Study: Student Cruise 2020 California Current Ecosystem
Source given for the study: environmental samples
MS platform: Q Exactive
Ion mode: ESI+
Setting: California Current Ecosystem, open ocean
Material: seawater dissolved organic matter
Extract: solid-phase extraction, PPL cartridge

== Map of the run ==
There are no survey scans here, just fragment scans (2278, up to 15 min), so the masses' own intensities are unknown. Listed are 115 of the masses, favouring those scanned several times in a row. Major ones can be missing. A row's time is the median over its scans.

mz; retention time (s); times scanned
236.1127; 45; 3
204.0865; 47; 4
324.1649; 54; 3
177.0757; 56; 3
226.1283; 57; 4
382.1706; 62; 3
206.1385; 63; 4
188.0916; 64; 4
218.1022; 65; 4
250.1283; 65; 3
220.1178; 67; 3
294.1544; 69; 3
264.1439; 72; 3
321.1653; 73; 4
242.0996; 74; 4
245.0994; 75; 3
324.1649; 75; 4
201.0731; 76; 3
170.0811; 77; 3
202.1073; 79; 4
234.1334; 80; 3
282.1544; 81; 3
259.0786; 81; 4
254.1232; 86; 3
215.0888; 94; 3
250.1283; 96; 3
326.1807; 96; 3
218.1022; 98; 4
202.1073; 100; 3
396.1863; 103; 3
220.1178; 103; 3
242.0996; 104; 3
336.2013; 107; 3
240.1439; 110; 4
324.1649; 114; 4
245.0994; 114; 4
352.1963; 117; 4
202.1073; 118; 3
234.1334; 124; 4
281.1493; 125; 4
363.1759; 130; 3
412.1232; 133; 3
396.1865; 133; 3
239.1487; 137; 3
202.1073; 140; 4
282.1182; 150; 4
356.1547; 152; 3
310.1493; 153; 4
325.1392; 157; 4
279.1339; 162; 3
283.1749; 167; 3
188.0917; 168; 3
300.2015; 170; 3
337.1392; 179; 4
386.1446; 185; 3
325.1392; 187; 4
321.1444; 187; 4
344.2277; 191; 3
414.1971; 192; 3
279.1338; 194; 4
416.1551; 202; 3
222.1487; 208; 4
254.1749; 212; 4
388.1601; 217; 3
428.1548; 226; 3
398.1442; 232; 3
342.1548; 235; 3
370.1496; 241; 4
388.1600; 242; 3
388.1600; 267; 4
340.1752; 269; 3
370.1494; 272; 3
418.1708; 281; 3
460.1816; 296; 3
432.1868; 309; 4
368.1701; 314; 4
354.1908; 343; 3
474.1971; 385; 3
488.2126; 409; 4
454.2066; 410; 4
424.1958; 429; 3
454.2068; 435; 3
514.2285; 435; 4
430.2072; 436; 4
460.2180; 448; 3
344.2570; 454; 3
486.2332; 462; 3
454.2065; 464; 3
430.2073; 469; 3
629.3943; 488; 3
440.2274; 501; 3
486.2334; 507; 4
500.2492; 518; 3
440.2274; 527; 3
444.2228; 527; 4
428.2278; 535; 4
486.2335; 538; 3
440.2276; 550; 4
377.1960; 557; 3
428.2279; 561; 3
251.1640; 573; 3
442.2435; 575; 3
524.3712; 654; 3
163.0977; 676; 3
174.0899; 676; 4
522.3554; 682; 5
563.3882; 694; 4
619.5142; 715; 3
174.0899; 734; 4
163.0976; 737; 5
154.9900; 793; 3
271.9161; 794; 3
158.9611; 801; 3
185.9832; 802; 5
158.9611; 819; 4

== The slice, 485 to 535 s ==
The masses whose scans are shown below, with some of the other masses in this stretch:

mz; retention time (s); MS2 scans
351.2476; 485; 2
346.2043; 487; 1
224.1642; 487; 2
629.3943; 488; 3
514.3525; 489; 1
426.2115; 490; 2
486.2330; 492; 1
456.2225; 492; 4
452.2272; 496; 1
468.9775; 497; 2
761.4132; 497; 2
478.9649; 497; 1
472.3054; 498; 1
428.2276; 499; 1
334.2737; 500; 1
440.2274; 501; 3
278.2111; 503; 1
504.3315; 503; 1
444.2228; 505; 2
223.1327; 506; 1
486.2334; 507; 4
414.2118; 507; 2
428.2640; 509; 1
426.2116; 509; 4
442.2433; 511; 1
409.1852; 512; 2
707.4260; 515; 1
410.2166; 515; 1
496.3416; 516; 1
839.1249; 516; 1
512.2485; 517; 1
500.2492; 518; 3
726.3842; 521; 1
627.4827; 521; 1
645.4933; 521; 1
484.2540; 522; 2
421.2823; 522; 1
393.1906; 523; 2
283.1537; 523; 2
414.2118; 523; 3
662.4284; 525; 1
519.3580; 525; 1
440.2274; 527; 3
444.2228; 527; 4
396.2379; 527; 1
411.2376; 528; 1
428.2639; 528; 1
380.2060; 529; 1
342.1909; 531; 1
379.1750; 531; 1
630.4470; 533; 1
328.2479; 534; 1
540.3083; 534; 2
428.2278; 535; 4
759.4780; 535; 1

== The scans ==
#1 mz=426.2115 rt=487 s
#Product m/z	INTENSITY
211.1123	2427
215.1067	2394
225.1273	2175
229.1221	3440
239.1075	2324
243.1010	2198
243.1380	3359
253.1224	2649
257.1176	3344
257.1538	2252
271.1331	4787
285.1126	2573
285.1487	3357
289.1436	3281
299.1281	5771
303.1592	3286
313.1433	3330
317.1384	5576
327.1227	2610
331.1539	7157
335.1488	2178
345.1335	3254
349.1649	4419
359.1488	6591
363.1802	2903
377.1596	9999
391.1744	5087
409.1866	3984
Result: C21H32NO8+; most likely C21H28O8 as [M+NH4]+. No structure assigned. Confidence 0.95.
Fragment ions:
211.1123 C15H15O+
215.1067 C14H15O2+
225.1273 C16H17O+
229.1221 C15H17O2+
243.1380 C16H19O2+
257.1538 C17H21O2+
285.1487 C18H21O3+
289.1436 C17H21O4+
299.1281 C18H19O4+
303.1592 C18H23O4+
313.1433 C19H21O4+
317.1384 C18H21O5+
327.1227 C19H19O5+
331.1539 C19H23O5+
335.1488 C18H23O6+
345.1335 C19H21O6+
349.1649 C19H25O6+
363.1802 C20H27O6+
377.1596 C20H25O7+
409.1866 C21H29O8+

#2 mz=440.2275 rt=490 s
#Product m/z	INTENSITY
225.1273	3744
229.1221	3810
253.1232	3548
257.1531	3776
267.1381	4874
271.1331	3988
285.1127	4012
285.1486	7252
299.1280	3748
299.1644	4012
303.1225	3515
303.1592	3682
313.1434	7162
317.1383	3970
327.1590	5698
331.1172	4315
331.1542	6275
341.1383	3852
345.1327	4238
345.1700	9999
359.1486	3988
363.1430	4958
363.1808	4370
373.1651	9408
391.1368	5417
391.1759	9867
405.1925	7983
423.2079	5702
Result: C22H34NO8+; most likely C22H30O8 as [M+NH4]+. No structure assigned. Confidence 0.99.
Fragment ions:
225.1273 C16H17O+
229.1221 C15H17O2+
299.1644 C19H23O3+
303.1592 C18H23O4+
313.1434 C19H21O4+
327.1590 C20H23O4+
331.1542 C19H23O5+
341.1383 C20H21O5+
345.1700 C20H25O5+
363.1808 C20H27O6+
373.1651 C21H25O6+
391.1759 C21H27O7+
405.1925 C22H29O7+

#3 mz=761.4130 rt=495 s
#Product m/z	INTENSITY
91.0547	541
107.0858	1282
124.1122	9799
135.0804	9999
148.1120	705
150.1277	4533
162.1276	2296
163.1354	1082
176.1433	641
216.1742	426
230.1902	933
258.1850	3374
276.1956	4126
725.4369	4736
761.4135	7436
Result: Low-mass fragments fit 150.1277 C10H16N+, 148.1120 C10H14N+, 135.0804 C9H11O+, 124.1122 C8H14N+, 107.0858 C8H11+, 91.0547 C7H7+.

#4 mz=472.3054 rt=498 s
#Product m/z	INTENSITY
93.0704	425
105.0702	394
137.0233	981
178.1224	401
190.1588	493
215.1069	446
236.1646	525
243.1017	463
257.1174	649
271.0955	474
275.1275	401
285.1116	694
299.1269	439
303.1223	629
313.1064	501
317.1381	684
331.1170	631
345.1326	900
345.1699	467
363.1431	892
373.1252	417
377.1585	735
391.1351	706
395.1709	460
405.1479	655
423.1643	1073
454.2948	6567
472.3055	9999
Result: Ion formula probably C28H42NO5+.

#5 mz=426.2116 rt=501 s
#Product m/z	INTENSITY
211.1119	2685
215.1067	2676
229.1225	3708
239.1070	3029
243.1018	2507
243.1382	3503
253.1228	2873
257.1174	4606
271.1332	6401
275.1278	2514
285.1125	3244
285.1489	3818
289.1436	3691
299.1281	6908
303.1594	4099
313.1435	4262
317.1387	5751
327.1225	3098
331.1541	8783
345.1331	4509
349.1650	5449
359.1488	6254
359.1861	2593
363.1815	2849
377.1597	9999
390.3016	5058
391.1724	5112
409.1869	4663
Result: Ion formula C21H32NO8+; adduct and structure open. Confidence 0.99.
Fragment ions:
211.1119 C15H15O+
215.1067 C14H15O2+
229.1225 C15H17O2+
243.1382 C16H19O2+
275.1278 C16H19O4+
285.1489 C18H21O3+
289.1436 C17H21O4+
299.1281 C18H19O4+
303.1594 C18H23O4+
313.1435 C19H21O4+
317.1387 C18H21O5+
331.1541 C19H23O5+
349.1650 C19H25O6+
363.1815 C20H27O6+
377.1597 C20H25O7+
409.1869 C21H29O8+

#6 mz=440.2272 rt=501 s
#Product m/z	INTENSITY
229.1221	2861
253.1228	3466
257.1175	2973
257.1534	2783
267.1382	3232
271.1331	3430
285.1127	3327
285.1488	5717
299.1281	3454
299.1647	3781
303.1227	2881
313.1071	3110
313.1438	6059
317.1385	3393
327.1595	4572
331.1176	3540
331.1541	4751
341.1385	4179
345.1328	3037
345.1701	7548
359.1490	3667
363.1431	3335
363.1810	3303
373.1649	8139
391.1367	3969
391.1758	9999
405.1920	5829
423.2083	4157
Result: C22H34NO8+; most likely C22H30O8 as [M+NH4]+. No structure assigned. Confidence 0.98.
Fragment ions:
229.1221 C15H17O2+
257.1534 C17H21O2+
299.1647 C19H23O3+
313.1438 C19H21O4+
327.1595 C20H23O4+
331.1541 C19H23O5+
341.1385 C20H21O5+
345.1701 C20H25O5+
359.1490 C20H23O6+
363.1810 C20H27O6+
373.1649 C21H25O6+
391.1758 C21H27O7+
405.1920 C22H29O7+

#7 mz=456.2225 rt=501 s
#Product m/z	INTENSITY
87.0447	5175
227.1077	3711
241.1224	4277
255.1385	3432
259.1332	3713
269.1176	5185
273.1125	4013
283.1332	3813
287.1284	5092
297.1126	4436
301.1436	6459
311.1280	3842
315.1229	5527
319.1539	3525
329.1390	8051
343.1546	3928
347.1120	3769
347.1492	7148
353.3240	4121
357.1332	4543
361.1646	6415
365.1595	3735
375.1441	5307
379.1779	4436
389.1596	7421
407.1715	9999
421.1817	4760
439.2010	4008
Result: Ion formula C22H34NO9+; adduct and structure open. Confidence 1.00.
Fragment ions:
87.0447 C4H7O2+
227.1077 C15H15O2+
241.1224 C16H17O2+
259.1332 C16H19O3+
311.1280 C19H19O4+
319.1539 C18H23O5+
329.1390 C19H21O5+
343.1546 C20H23O5+
347.1492 C19H23O6+
357.1332 C20H21O6+
361.1646 C20H25O6+
365.1595 C19H25O7+
375.1441 C20H23O7+
389.1596 C21H25O7+
407.1715 C21H27O8+

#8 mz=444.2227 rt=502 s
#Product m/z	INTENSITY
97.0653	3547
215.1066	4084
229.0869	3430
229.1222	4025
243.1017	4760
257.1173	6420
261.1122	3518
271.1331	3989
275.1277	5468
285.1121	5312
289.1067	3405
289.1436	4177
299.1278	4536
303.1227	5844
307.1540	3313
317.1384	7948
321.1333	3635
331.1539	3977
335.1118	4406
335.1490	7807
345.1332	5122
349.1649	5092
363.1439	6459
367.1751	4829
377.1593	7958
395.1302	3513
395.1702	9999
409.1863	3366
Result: C21H34NO9+; most likely C21H30O9 as [M+NH4]+. No structure assigned. Confidence 0.99.
Fragment ions:
97.0653 C6H9O+
215.1066 C14H15O2+
229.0869 C14H13O3+
229.1222 C15H17O2+
243.1017 C15H15O3+
299.1278 C18H19O4+
307.1540 C17H23O5+
317.1384 C18H21O5+
331.1539 C19H23O5+
335.1490 C18H23O6+
345.1332 C19H21O6+
349.1649 C19H25O6+
363.1439 C19H23O7+
367.1751 C19H27O7+
377.1593 C20H25O7+
395.1702 C20H27O8+
409.1863 C21H29O8+

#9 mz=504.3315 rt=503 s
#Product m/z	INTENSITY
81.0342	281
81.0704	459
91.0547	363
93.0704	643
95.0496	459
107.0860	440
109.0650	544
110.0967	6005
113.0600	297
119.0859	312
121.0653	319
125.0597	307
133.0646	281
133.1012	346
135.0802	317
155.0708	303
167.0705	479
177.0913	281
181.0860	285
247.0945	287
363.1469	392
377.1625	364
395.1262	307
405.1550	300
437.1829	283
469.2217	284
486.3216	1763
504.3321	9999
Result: Ion formula C29H46NO6+; adduct and structure open. Confidence 0.98.
Fragment ions:
81.0342 C5H5O+
81.0704 C6H9+
91.0547 C7H7+
93.0704 C7H9+
95.0496 C6H7O+
107.0860 C8H11+
109.0650 C7H9O+
110.0967 C7H12N+
113.0600 C6H9O2+
119.0859 C9H11+
121.0653 C8H9O+
125.0597 C7H9O2+
133.0646 C9H9O+
133.1012 C10H13+
135.0802 C9H11O+
155.0708 C8H11O3+
167.0705 C9H11O3+
177.0913 C11H13O2+
181.0860 C10H13O3+
486.3216 C29H44NO5+
504.3321 precursor

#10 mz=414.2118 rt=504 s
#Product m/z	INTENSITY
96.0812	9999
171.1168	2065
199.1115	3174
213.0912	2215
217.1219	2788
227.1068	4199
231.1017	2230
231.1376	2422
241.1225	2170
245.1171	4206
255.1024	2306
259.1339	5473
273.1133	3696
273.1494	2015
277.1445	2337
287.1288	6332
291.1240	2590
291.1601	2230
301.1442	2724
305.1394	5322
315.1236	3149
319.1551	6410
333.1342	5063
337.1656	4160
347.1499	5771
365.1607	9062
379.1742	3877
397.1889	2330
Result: Ion formula C20H32NO8+; adduct and structure open. Confidence 1.00.
Fragment ions:
171.1168 C13H15+
199.1115 C14H15O+
213.0912 C14H13O2+
217.1219 C14H17O2+
227.1068 C15H15O2+
231.1376 C15H19O2+
273.1494 C17H21O3+
277.1445 C16H21O4+
287.1288 C17H19O4+
291.1601 C17H23O4+
301.1442 C18H21O4+
305.1394 C17H21O5+
315.1236 C18H19O5+
319.1551 C18H23O5+
333.1342 C18H21O6+
337.1656 C18H25O6+
347.1499 C19H23O6+
365.1607 C19H25O7+

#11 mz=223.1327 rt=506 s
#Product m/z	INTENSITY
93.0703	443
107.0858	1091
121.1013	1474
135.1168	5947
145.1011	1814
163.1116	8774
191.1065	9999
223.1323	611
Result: C13H19O3+; most likely C13H18O3 as [M+H]+. No structure assigned. Confidence 0.93.
Fragment ions:
93.0703 C7H9+
107.0858 C8H11+
121.1013 C9H13+
135.1168 C10H15+
145.1011 C11H13+
163.1116 C11H15O+
191.1065 C12H15O2+
223.1323 precursor

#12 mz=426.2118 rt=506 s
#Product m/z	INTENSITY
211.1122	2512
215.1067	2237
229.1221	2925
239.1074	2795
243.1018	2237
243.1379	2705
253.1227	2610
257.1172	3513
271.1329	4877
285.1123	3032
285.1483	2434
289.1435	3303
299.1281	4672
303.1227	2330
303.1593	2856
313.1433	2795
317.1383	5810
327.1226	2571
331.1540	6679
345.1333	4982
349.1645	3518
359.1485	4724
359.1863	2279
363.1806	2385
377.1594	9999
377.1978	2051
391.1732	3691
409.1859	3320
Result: C21H32NO8+; most likely C21H28O8 as [M+NH4]+. No structure assigned. Confidence 0.99.
Fragment ions:
211.1122 C15H15O+
215.1067 C14H15O2+
229.1221 C15H17O2+
243.1379 C16H19O2+
285.1483 C18H21O3+
289.1435 C17H21O4+
299.1281 C18H19O4+
303.1593 C18H23O4+
313.1433 C19H21O4+
317.1383 C18H21O5+
327.1226 C19H19O5+
331.1540 C19H23O5+
345.1333 C19H21O6+
349.1645 C19H25O6+
363.1806 C20H27O6+
377.1594 C20H25O7+
409.1859 C21H29O8+

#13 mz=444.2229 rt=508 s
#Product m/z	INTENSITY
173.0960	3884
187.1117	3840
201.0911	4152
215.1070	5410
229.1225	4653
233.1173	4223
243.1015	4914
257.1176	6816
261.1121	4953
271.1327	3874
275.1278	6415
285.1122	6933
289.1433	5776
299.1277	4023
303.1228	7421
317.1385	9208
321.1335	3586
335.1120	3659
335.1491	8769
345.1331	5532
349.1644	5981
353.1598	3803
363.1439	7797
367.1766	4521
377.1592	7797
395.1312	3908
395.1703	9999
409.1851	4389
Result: C21H34NO9+; most likely C21H30O9 as [M+NH4]+. No structure assigned. Confidence 0.98.
Fragment ions:
173.0960 C12H13O+
187.1117 C13H15O+
201.0911 C13H13O2+
215.1070 C14H15O2+
229.1225 C15H17O2+
233.1173 C14H17O3+
243.1015 C15H15O3+
299.1277 C18H19O4+
317.1385 C18H21O5+
335.1491 C18H23O6+
349.1644 C19H25O6+
353.1598 C18H25O7+
363.1439 C19H23O7+
367.1766 C19H27O7+
395.1703 C20H27O8+

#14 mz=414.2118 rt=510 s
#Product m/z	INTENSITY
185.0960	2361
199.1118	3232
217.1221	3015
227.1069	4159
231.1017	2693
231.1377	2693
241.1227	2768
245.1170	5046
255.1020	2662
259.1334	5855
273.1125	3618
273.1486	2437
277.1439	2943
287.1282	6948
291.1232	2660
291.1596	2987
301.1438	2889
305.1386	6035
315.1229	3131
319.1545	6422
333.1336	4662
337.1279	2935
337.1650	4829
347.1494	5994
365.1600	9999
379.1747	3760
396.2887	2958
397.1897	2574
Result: C20H32NO8+; most likely C20H28O8 as [M+NH4]+. No structure assigned. Confidence 0.99.
Fragment ions:
185.0960 C13H13O+
199.1118 C14H15O+
217.1221 C14H17O2+
227.1069 C15H15O2+
231.1377 C15H19O2+
273.1486 C17H21O3+
277.1439 C16H21O4+
287.1282 C17H19O4+
291.1596 C17H23O4+
301.1438 C18H21O4+
305.1386 C17H21O5+
315.1229 C18H19O5+
319.1545 C18H23O5+
333.1336 C18H21O6+
337.1650 C18H25O6+
347.1494 C19H23O6+
365.1600 C19H25O7+

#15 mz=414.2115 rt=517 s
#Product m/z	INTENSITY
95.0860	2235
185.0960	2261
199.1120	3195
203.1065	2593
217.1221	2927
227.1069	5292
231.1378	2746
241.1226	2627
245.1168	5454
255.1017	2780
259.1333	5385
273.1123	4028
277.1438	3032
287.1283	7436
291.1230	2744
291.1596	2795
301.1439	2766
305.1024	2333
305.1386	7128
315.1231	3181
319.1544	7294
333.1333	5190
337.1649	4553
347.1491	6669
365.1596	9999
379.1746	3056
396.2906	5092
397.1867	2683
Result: C20H32NO8+; most likely C20H28O8 as [M+NH4]+. No structure assigned. Confidence 0.98.
Fragment ions:
95.0860 C7H11+
185.0960 C13H13O+
199.1120 C14H15O+
203.1065 C13H15O2+
217.1221 C14H17O2+
227.1069 C15H15O2+
231.1378 C15H19O2+
277.1438 C16H21O4+
287.1283 C17H19O4+
291.1596 C17H23O4+
301.1439 C18H21O4+
305.1386 C17H21O5+
315.1231 C18H19O5+
319.1544 C18H23O5+
333.1333 C18H21O6+
337.1649 C18H25O6+
347.1491 C19H23O6+
365.1596 C19H25O7+
397.1867 C20H29O8+

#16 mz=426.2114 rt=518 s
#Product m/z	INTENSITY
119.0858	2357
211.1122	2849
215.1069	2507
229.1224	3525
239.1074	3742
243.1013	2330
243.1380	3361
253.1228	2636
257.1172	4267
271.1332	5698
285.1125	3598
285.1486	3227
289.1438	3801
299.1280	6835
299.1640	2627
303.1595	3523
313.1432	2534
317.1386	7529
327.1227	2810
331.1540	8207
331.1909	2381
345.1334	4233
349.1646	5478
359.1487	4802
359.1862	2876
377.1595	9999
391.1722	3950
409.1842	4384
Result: C21H32NO8+; most likely C21H28O8 as [M+NH4]+. No structure assigned. Confidence 0.98.
Fragment ions:
119.0858 C9H11+
211.1122 C15H15O+
215.1069 C14H15O2+
229.1224 C15H17O2+
243.1380 C16H19O2+
285.1486 C18H21O3+
289.1438 C17H21O4+
299.1280 C18H19O4+
299.1640 C19H23O3+
303.1595 C18H23O4+
317.1386 C18H21O5+
327.1227 C19H19O5+
331.1540 C19H23O5+
331.1909 C20H27O4+
345.1334 C19H21O6+
349.1646 C19H25O6+
377.1595 C20H25O7+

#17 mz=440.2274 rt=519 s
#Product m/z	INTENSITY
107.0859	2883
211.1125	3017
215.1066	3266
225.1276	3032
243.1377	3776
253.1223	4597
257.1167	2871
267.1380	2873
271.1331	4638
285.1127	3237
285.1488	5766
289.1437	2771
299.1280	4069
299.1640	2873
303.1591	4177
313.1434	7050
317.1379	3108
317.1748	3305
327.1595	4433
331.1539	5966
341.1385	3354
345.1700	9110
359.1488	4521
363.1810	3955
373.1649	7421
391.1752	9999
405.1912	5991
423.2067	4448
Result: C22H34NO8+; most likely C22H30O8 as [M+NH4]+. No structure assigned. Confidence 0.99.
Fragment ions:
107.0859 C8H11+
211.1125 C15H15O+
215.1066 C14H15O2+
225.1276 C16H17O+
243.1377 C16H19O2+
289.1437 C17H21O4+
299.1640 C19H23O3+
303.1591 C18H23O4+
313.1434 C19H21O4+
317.1748 C19H25O4+
327.1595 C20H23O4+
331.1539 C19H23O5+
341.1385 C20H21O5+
345.1700 C20H25O5+
363.1810 C20H27O6+
373.1649 C21H25O6+
391.1752 C21H27O7+
405.1912 C22H29O7+

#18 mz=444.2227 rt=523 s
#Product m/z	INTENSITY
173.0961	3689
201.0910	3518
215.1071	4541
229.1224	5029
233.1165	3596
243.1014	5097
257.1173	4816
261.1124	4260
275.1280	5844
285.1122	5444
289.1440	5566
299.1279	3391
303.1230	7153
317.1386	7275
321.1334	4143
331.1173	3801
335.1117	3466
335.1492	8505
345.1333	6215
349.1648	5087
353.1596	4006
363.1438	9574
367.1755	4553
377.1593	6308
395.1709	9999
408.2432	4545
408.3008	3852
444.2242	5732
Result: C21H34NO9+; most likely C21H30O9 as [M+NH4]+. No structure assigned. Confidence 0.96.
Fragment ions:
173.0961 C12H13O+
201.0910 C13H13O2+
215.1071 C14H15O2+
229.1224 C15H17O2+
243.1014 C15H15O3+
299.1279 C18H19O4+
317.1386 C18H21O5+
335.1492 C18H23O6+
345.1333 C19H21O6+
349.1648 C19H25O6+
353.1596 C18H25O7+
363.1438 C19H23O7+
367.1755 C19H27O7+
395.1709 C20H27O8+
444.2242 precursor

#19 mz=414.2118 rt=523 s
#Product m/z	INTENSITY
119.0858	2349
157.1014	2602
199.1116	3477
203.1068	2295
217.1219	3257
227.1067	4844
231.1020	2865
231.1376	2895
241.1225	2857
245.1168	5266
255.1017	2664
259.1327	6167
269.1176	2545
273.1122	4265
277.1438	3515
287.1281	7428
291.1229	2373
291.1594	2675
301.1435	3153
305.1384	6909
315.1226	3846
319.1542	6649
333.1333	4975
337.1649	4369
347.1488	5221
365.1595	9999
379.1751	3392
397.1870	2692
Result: C20H32NO8+; most likely C20H28O8 as [M+NH4]+. No structure assigned. Confidence 0.98.
Fragment ions:
119.0858 C9H11+
157.1014 C12H13+
199.1116 C14H15O+
203.1068 C13H15O2+
217.1219 C14H17O2+
227.1067 C15H15O2+
231.1376 C15H19O2+
269.1176 C17H17O3+
277.1438 C16H21O4+
287.1281 C17H19O4+
291.1594 C17H23O4+
301.1435 C18H21O4+
305.1384 C17H21O5+
315.1226 C18H19O5+
319.1542 C18H23O5+
333.1333 C18H21O6+
337.1649 C18H25O6+
365.1595 C19H25O7+
379.1751 C20H27O7+
397.1870 C20H29O8+

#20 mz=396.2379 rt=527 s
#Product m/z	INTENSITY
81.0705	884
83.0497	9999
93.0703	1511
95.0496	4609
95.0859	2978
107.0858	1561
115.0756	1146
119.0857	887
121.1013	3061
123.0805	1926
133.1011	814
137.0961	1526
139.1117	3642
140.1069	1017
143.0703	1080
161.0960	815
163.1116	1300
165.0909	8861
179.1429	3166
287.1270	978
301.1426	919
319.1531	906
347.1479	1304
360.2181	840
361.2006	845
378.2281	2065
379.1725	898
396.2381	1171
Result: Ion formula C21H34NO6+; adduct and structure open. Confidence 1.00.
Fragment ions:
81.0705 C6H9+
83.0497 C5H7O+
93.0703 C7H9+
95.0496 C6H7O+
95.0859 C7H11+
107.0858 C8H11+
115.0756 C6H11O2+
119.0857 C9H11+
121.1013 C9H13+
123.0805 C8H11O+
133.1011 C10H13+
137.0961 C9H13O+
139.1117 C9H15O+
140.1069 C8H14NO+
143.0703 C7H11O3+
161.0960 C11H13O+
163.1116 C11H15O+
165.0909 C10H13O2+
179.1429 C12H19O+
360.2181 C21H30NO4+
378.2281 C21H32NO5+
396.2381 precursor

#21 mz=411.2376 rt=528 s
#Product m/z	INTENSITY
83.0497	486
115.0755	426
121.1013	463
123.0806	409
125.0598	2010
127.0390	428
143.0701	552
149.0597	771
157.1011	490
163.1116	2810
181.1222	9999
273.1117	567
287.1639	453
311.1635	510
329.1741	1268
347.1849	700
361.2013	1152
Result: C22H35O7+; most likely C22H34O7 as [M+H]+. No structure assigned. Confidence 0.91.
Fragment ions:
83.0497 C5H7O+
115.0755 C6H11O2+
121.1013 C9H13+
123.0806 C8H11O+
125.0598 C7H9O2+
127.0390 C6H7O3+
143.0701 C7H11O3+
149.0597 C9H9O2+
157.1011 C12H13+
163.1116 C11H15O+
181.1222 C11H17O2+
361.2013 C21H29O5+

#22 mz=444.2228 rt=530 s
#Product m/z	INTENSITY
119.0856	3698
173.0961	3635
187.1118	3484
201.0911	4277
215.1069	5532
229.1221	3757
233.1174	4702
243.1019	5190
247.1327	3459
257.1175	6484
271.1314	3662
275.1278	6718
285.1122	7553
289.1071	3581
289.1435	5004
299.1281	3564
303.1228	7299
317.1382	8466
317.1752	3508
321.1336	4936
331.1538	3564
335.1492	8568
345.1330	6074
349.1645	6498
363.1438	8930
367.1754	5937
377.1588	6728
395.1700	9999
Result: C21H34NO9+; most likely C21H30O9 as [M+NH4]+. No structure assigned. Confidence 0.95.
Fragment ions:
119.0856 C9H11+
173.0961 C12H13O+
187.1118 C13H15O+
201.0911 C13H13O2+
215.1069 C14H15O2+
229.1221 C15H17O2+
233.1174 C14H17O3+
243.1019 C15H15O3+
247.1327 C15H19O3+
299.1281 C18H19O4+
317.1382 C18H21O5+
317.1752 C19H25O4+
335.1492 C18H23O6+
349.1645 C19H25O6+
363.1438 C19H23O7+
367.1754 C19H27O7+
395.1700 C20H27O8+

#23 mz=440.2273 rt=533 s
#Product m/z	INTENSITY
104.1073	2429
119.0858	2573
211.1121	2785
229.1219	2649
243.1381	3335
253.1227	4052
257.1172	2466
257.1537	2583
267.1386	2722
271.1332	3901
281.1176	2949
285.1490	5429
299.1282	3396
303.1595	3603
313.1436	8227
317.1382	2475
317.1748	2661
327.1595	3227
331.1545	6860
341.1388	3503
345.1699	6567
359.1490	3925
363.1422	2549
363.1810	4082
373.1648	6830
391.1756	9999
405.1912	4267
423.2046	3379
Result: Ion formula C22H34NO8+; adduct and structure open. Confidence 1.00.
Fragment ions:
119.0858 C9H11+
211.1121 C15H15O+
229.1219 C15H17O2+
243.1381 C16H19O2+
257.1537 C17H21O2+
303.1595 C18H23O4+
313.1436 C19H21O4+
317.1748 C19H25O4+
327.1595 C20H23O4+
331.1545 C19H23O5+
341.1388 C20H21O5+
345.1699 C20H25O5+
359.1490 C20H23O6+
363.1810 C20H27O6+
373.1648 C21H25O6+
391.1756 C21H27O7+
405.1912 C22H29O7+

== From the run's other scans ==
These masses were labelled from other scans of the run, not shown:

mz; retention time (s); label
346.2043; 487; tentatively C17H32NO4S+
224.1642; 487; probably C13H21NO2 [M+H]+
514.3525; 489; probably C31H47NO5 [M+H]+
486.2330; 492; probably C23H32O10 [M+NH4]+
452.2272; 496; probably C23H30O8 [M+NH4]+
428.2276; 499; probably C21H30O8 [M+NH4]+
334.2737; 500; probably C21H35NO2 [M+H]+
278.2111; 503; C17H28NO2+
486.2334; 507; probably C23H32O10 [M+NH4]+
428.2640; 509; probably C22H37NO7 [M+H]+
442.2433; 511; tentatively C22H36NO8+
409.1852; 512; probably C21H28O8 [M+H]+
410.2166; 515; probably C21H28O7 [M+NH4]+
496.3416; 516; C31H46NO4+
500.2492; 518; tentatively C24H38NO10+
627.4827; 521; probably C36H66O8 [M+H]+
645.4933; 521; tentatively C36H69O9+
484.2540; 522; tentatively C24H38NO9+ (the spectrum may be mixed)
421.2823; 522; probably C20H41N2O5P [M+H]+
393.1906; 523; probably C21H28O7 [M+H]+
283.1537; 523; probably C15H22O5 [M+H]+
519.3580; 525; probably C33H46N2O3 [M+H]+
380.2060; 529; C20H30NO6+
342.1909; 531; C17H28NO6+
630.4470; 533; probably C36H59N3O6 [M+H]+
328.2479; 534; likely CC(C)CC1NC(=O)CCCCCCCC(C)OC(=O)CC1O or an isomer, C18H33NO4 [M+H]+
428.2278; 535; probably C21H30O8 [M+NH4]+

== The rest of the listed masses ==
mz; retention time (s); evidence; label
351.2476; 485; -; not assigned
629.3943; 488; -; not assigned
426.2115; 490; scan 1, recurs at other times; probably C21H28O8 [M+NH4]+ (perhaps background, or a peak's tail)
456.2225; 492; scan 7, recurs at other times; C22H34NO9+ (perhaps background, or a peak's tail)
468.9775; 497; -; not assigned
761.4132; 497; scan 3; not assigned
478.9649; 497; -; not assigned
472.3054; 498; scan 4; tentatively C28H42NO5+
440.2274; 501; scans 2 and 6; probably C22H30O8 [M+NH4]+
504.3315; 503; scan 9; C29H46NO6+
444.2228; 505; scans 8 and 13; probably C21H30O9 [M+NH4]+
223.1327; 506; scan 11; probably C13H18O3 [M+H]+
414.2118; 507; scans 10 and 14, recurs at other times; probably C20H28O8 [M+NH4]+ (perhaps background, or a peak's tail)
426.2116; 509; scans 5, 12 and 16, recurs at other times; probably C21H28O8 [M+NH4]+ (perhaps background, or a peak's tail)
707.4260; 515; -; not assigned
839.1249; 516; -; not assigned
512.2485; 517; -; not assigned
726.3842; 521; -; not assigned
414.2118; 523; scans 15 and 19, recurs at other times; probably C20H28O8 [M+NH4]+ (perhaps background, or a peak's tail)
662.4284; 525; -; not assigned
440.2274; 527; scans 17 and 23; probably C22H30O8 [M+NH4]+
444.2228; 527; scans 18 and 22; probably C21H30O9 [M+NH4]+
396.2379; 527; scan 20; C21H34NO6+
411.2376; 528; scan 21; probably C22H34O7 [M+H]+
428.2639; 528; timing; probably [M+NH4]+ of the molecule that gives 411.2376 (C22H34O7)
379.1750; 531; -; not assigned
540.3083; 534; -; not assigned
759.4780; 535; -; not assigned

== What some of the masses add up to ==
- At 528 s, 2 masses probably come from one molecule, C22H34O7: 411.2376 [M+H]+ and 428.2639 [M+NH4]+.